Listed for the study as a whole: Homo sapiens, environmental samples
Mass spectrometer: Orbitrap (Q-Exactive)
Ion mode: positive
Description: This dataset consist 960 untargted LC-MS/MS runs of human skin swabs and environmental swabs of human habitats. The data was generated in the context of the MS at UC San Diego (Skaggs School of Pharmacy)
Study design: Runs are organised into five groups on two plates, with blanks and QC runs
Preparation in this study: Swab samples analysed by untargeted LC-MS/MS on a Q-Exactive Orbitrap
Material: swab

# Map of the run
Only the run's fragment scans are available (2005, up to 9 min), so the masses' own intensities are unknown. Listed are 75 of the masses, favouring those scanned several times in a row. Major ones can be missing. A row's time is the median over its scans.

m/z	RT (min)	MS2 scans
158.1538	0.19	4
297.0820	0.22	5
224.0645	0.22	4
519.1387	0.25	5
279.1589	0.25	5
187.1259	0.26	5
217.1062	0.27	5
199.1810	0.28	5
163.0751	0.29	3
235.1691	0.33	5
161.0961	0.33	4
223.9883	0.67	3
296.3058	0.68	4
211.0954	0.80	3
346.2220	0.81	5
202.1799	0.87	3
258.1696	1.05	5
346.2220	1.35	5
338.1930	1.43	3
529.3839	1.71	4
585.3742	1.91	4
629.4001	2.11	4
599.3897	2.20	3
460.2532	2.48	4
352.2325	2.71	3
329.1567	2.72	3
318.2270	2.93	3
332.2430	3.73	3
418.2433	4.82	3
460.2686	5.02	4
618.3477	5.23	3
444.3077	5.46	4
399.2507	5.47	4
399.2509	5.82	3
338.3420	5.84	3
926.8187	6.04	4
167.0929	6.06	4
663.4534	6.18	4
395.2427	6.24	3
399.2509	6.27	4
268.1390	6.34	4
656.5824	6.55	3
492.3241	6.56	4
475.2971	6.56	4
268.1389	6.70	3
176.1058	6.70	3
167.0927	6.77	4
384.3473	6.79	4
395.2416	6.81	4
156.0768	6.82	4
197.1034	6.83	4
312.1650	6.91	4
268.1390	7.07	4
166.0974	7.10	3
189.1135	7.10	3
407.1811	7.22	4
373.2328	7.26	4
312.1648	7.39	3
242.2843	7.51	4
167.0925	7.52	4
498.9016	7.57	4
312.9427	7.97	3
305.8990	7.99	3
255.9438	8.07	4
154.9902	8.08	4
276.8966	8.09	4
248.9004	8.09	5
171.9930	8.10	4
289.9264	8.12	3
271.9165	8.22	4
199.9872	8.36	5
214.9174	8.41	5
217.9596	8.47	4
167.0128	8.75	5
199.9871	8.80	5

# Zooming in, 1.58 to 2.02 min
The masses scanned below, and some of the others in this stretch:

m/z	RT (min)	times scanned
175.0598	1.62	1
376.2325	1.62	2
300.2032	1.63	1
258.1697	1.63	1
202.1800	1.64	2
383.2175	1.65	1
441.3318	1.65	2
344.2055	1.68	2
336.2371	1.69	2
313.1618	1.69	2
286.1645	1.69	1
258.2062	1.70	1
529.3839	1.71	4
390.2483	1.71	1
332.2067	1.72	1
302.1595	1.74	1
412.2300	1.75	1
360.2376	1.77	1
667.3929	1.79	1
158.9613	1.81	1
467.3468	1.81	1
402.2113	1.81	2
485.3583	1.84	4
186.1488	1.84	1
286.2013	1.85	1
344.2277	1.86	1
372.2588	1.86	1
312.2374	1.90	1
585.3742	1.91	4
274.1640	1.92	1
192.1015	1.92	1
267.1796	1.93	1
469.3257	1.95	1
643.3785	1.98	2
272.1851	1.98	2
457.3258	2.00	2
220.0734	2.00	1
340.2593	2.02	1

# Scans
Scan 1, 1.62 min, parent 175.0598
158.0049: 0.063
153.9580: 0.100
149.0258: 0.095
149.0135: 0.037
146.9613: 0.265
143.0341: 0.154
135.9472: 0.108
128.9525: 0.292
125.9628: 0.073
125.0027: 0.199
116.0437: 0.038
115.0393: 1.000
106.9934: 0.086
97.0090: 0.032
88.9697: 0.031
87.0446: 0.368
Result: Ion C7H11O5+, likely [M+H]+ of C7H10O5; structure open. Estimated probability 0.94.
Candidates for C7H10O5 [M+H]+, with the chance of each: Dimethyl 2-oxoglutarate, COC(=O)CCC(=O)C(=O)OC 0.36; not listed 0.64
Peak formulas, by exact mass: 87.0446: C4H7O2+ (C3H4O3 lost); 115.0393: C5H7O3+ (C2H4O2 lost); 143.0341: C6H7O4+ (CH4O lost)

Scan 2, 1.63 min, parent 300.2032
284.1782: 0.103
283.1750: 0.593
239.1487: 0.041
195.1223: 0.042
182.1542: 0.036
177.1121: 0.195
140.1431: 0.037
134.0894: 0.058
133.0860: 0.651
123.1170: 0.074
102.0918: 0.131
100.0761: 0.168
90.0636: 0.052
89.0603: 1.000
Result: C12H26O7, seen as [M+NH4]+; assigned to Hexaethylene glycol, OCCOCCOCCOCCOCCOCCO. Estimated probability 0.92. Likely class: Organooxygen compounds.
Candidates for C12H26O7 [M+NH4]+, with the chance of each: Hexaethylene glycol, OCCOCCOCCOCCOCCOCCO 0.92; not listed 0.08
Peak formulas, by exact mass: 89.0603: C4H9O2+ from *CCOCCO; 133.0860: C6H13O3+ from *CCOCCOCCO; 239.1487: C10H23O6+ from *OCCOCCOCCOCCOCCO; 283.1750: C12H27O7+ (NH3 lost)

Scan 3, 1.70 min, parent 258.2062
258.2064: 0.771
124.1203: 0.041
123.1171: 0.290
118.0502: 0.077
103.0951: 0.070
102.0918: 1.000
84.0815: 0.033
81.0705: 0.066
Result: Ion C14H28NO3+, likely [M+H]+ of C14H27NO3; structure open. Estimated probability 0.76.
Candidates for C14H27NO3 [M+H]+, with the chance of each: CCC(=O)OC1CC(C)(C)N(CCO)C(C)(C)C1 (in silico) 0.06; CCOC(=O)C1CC(C)(C)N(CCO)C(C)(C)C1 0.06; not listed 0.88
Peak formulas, by exact mass: 81.0705: C6H9+ (C8H19NO3 lost); 102.0918: C5H12NO+ (C9H16O2 lost); 118.0502: C4H8NO3+ (C10H20 lost); 258.2064: C14H28NO3+ (precursor)

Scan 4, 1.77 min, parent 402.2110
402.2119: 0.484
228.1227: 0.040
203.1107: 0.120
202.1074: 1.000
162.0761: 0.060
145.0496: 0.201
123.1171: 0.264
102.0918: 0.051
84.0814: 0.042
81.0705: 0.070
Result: Ion C19H32NO8+, likely [M+H]+ of C19H31NO8; structure open. Estimated probability 0.98. Likely class: Carboxylic acids and derivatives.
Candidates for C19H31NO8 [M+H]+, with the chance of each: CC1(C)CC(OC(=O)CCC(=O)O)CC(C)(C)N1CCOC(=O)CCC(=O)O (in silico) 0.22; not listed 0.78
Peak formulas, by exact mass: 81.0705: C6H9+; 84.0814: C5H10N+; 102.0918: C5H12NO+; 145.0496: C6H9O4+; 162.0761: C6H12NO4+; 202.1074: C9H16NO4+; 402.2119: C19H32NO8+ (precursor)

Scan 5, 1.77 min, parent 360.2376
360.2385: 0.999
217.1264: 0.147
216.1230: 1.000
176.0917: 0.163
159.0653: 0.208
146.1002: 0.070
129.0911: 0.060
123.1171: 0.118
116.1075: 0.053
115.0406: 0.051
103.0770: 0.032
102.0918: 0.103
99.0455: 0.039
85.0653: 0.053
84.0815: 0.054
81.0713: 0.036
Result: Best ion formula, uncertain: C18H34NO6+. Estimated probability 0.58.
Peak formulas, by exact mass: 84.0815: C5H10N+; 85.0653: C5H9O+; 102.0918: C5H12NO+; 116.1075: C6H14NO+; 129.0911: C7H13O2+; 159.0653: C7H11O4+; 176.0917: C7H14NO4+ (C11H20O2 lost); 216.1230: C10H18NO4+ (C8H16O2 lost); 360.2385: C18H34NO6+ (precursor)

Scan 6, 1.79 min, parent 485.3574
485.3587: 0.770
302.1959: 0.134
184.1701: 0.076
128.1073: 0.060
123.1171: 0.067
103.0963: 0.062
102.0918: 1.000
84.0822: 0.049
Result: Likely CC1(C)CC(OC(=O)CCC(=O)OC2CC(C)(C)N(CCO)C(C)(C)C2)CC(C)(C)N1CCO (C26H48N2O6, [M+H]+). Estimated probability 0.72. Likely class: Piperidines.
Candidates for C26H48N2O6 [M+H]+, with the chance of each: CC1(C)CC(OC(=O)CCC(=O)OC2CC(C)(C)N(CCO)C(C)(C)C2)CC(C)(C)N1CCO 0.72; CCON1C(C)(C)CC(OC(=O)CCC(=O)OC2CC(C)(C)N(OCC)C(C)(C)C2)CC1(C)C 0.04; not listed 0.24
Peak formulas, by exact mass: 102.0918: C5H12NO+; 128.1073: C7H14NO+; 184.1701: C11H22NO+ from *C1CC(C)(C)N(CCO)C(C)(C)C1; 302.1959: C15H28NO5+ from *OC(=O)CCC(=O)OC1CC(C)(C)N(CCO)C(C)(C)C1; 485.3587: C26H49N2O6+ (precursor)

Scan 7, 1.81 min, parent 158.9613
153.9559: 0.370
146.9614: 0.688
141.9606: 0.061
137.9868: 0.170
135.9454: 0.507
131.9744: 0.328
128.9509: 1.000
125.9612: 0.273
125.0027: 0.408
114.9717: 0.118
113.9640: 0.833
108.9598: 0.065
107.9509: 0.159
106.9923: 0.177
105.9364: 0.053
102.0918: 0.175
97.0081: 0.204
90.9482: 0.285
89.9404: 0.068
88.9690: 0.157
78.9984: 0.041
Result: Reads as salt cluster ion. Estimated probability 0.80.

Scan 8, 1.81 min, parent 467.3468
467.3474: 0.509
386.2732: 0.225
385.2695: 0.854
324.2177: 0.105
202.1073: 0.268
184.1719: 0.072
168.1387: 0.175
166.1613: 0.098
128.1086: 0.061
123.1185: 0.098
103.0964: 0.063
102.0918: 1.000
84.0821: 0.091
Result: Ion formula C26H47N2O5+; adduct and structure open. Another ion of the same compound would help confirm this. Estimated probability 0.92.
Peak formulas, by exact mass: 102.0918: C5H12NO+; 168.1387: C10H18NO+; 202.1073: C9H16NO4+; 324.2177: C18H30NO4+ (C8H17NO lost); 385.2695: C20H37N2O5+ (C6H10 lost); 467.3474: C26H47N2O5+ (precursor)

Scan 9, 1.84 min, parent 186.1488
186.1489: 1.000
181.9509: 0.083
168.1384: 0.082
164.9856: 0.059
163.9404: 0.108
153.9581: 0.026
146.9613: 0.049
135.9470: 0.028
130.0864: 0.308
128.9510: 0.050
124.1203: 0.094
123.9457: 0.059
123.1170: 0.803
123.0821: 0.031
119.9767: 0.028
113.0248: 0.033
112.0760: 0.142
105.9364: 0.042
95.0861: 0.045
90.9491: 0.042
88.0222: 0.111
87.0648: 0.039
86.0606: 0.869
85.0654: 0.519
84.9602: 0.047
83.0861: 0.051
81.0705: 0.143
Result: Ion formula C10H20NO2+; adduct and structure open. Estimated probability 1.00.
Peak formulas, by exact mass: 81.0705: C6H9+ (C4H11NO2 lost); 83.0861: C6H11+ (C4H9NO2 lost); 85.0654: C5H9O+ (C5H11NO lost); 86.0606: C4H8NO+ (C6H12O lost); 95.0861: C7H11+ (C3H9NO2 lost); 112.0760: C6H10NO+ (C4H10O lost); 130.0864: C6H12NO2+ (C4H8 lost); 168.1384: C10H18NO+ (H2O lost); 186.1489: C10H20NO2+ (precursor)

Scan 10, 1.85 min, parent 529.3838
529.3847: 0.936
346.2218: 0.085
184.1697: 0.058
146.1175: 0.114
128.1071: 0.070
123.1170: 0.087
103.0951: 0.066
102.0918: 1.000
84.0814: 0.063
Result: Ion C28H53N2O7+, likely [M+H]+ of C28H52N2O7; structure open. Estimated probability 0.93.
Peak formulas, by exact mass: 84.0814: C5H10N+; 102.0918: C5H12NO+; 128.1071: C7H14NO+; 146.1175: C7H16NO2+; 184.1697: C11H22NO+; 346.2218: C17H32NO6+ (C11H21NO lost); 529.3847: C28H53N2O7+ (precursor)

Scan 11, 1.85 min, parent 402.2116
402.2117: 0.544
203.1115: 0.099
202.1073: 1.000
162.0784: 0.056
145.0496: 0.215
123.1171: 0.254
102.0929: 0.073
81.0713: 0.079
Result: Ion C19H32NO8+, likely [M+H]+ of C19H31NO8; structure open. Estimated probability 0.98. Likely class: Carboxylic acids and derivatives.
Candidates for C19H31NO8 [M+H]+, with the chance of each: CC1(C)CC(OC(=O)CCC(=O)O)CC(C)(C)N1CCOC(=O)CCC(=O)O (in silico) 0.22; not listed 0.78
Peak formulas, by exact mass: 145.0496: C6H9O4+; 202.1073: C9H16NO4+; 402.2117: C19H32NO8+ (precursor)

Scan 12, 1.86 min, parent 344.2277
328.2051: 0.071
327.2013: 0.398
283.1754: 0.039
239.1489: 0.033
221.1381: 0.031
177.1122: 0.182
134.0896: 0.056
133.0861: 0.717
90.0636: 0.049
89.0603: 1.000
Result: C14H30O8, seen as [M+NH4]+; assigned to heptaethylene glycol, OCCOCCOCCOCCOCCOCCOCCO. Estimated probability 0.96. Likely class: Organooxygen compounds.
Candidates for C14H30O8 [M+NH4]+, with the chance of each: heptaethylene glycol, OCCOCCOCCOCCOCCOCCOCCO 0.96; not listed 0.04
Peak formulas, by exact mass: 89.0603: C4H9O2+ from *CCOCCO; 133.0861: C6H13O3+ from *CCOCCOCCO; 177.1122: C8H17O4+ from *CCOCCOCCOCCO; 327.2013: C14H31O8+ (NH3 lost)

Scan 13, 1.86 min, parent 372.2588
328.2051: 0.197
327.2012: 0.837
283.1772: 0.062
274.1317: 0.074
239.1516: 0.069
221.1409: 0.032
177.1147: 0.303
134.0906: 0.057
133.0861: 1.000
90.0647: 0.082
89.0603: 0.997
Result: Ion formula C16H38NO8+; adduct and structure open. Estimated probability 0.96. Likely class: Organooxygen compounds.
Peak formulas, by exact mass: 89.0603: C4H9O2+; 133.0861: C6H13O3+; 177.1147: C11H15NO+•; 283.1772: C12H27O7+ (C4H11NO lost); 327.2012: C14H31O8+ (C2H7N lost)

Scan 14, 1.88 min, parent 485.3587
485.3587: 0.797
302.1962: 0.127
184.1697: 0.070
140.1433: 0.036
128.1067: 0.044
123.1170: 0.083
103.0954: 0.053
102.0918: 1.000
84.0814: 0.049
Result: Likely CC1(C)CC(OC(=O)CCC(=O)OC2CC(C)(C)N(CCO)C(C)(C)C2)CC(C)(C)N1CCO (C26H48N2O6, [M+H]+). Estimated probability 0.72. Likely class: Piperidines.
Candidates for C26H48N2O6 [M+H]+, with the chance of each: CC1(C)CC(OC(=O)CCC(=O)OC2CC(C)(C)N(CCO)C(C)(C)C2)CC(C)(C)N1CCO 0.72; CCON1C(C)(C)CC(OC(=O)CCC(=O)OC2CC(C)(C)N(OCC)C(C)(C)C2)CC1(C)C 0.04; not listed 0.24
Peak formulas, by exact mass: 84.0814: C5H10N+ tetrahydropyridinium (piperidine type); 102.0918: C5H12NO+; 128.1067: C7H14NO+; 184.1697: C11H22NO+ from *C1CC(C)(C)N(CCO)C(C)(C)C1; 302.1962: C15H28NO5+ from *OC(=O)CCC(=O)OC1CC(C)(C)N(CCO)C(C)(C)C1; 485.3587: C26H49N2O6+ (precursor)

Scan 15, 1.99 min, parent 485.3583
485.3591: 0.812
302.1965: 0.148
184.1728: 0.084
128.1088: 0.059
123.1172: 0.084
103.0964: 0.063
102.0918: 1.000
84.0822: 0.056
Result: Likely CC1(C)CC(OC(=O)CCC(=O)OC2CC(C)(C)N(CCO)C(C)(C)C2)CC(C)(C)N1CCO (C26H48N2O6, [M+H]+). Estimated probability 0.72. Likely class: Piperidines.
Candidates for C26H48N2O6 [M+H]+, with the chance of each: CC1(C)CC(OC(=O)CCC(=O)OC2CC(C)(C)N(CCO)C(C)(C)C2)CC(C)(C)N1CCO 0.72; CCON1C(C)(C)CC(OC(=O)CCC(=O)OC2CC(C)(C)N(OCC)C(C)(C)C2)CC1(C)C 0.04; not listed 0.24
Peak formulas, by exact mass: 102.0918: C5H12NO+; 302.1965: C15H28NO5+ from *OC(=O)CCC(=O)OC1CC(C)(C)N(CCO)C(C)(C)C1; 485.3591: C26H49N2O6+ (precursor)

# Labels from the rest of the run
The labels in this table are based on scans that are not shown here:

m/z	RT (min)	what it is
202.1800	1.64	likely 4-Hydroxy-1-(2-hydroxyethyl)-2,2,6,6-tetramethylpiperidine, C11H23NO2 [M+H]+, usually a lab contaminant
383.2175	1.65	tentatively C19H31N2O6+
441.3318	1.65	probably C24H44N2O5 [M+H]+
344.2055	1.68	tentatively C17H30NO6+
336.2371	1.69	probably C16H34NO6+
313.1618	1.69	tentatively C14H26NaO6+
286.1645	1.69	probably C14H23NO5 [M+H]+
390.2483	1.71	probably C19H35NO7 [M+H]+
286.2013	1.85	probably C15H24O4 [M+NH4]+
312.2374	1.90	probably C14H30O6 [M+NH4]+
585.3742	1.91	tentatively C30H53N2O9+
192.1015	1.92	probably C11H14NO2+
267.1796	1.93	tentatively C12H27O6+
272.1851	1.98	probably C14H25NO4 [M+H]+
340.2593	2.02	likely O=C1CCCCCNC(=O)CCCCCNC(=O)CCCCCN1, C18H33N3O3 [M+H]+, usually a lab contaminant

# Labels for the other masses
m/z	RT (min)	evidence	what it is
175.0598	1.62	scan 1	probably C7H10O5 [M+H]+
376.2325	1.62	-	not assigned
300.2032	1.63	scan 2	Hexaethylene glycol, C12H26O7 [M+NH4]+, usually a lab contaminant
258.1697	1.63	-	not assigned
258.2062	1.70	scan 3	probably C14H27NO3 [M+H]+
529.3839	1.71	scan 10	probably C28H52N2O7 [M+H]+
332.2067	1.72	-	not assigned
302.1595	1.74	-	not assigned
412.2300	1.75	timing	probably [M+Na]+ of the molecule that gives 390.2483 (C19H35NO7)
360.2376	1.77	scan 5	tentatively C18H34NO6+
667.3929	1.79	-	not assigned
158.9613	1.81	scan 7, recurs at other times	probably a salt cluster ion (perhaps background, or a peak's tail)
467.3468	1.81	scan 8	probably C26H47N2O5+
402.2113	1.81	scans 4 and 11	probably C19H31NO8 [M+H]+
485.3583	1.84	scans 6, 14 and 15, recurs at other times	likely CC1(C)CC(OC(=O)CCC(=O)OC2CC(C)(C)N(CCO)C(C)(C)C2)CC(C)(C)N1CCO, C26H48N2O6 [M+H]+, usually a lab contaminant (perhaps background, or a peak's tail)
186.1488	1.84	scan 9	C10H20NO2+
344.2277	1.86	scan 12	heptaethylene glycol, C14H30O8 [M+NH4]+, usually a lab contaminant
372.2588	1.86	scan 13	C16H38NO8+
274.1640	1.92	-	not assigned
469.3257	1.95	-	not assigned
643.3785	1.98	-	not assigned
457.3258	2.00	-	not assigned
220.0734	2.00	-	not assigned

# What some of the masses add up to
- At 1.71 min, 2 masses probably come from one molecule, C19H35NO7: 390.2483 [M+H]+ and 412.2300 [M+Na]+.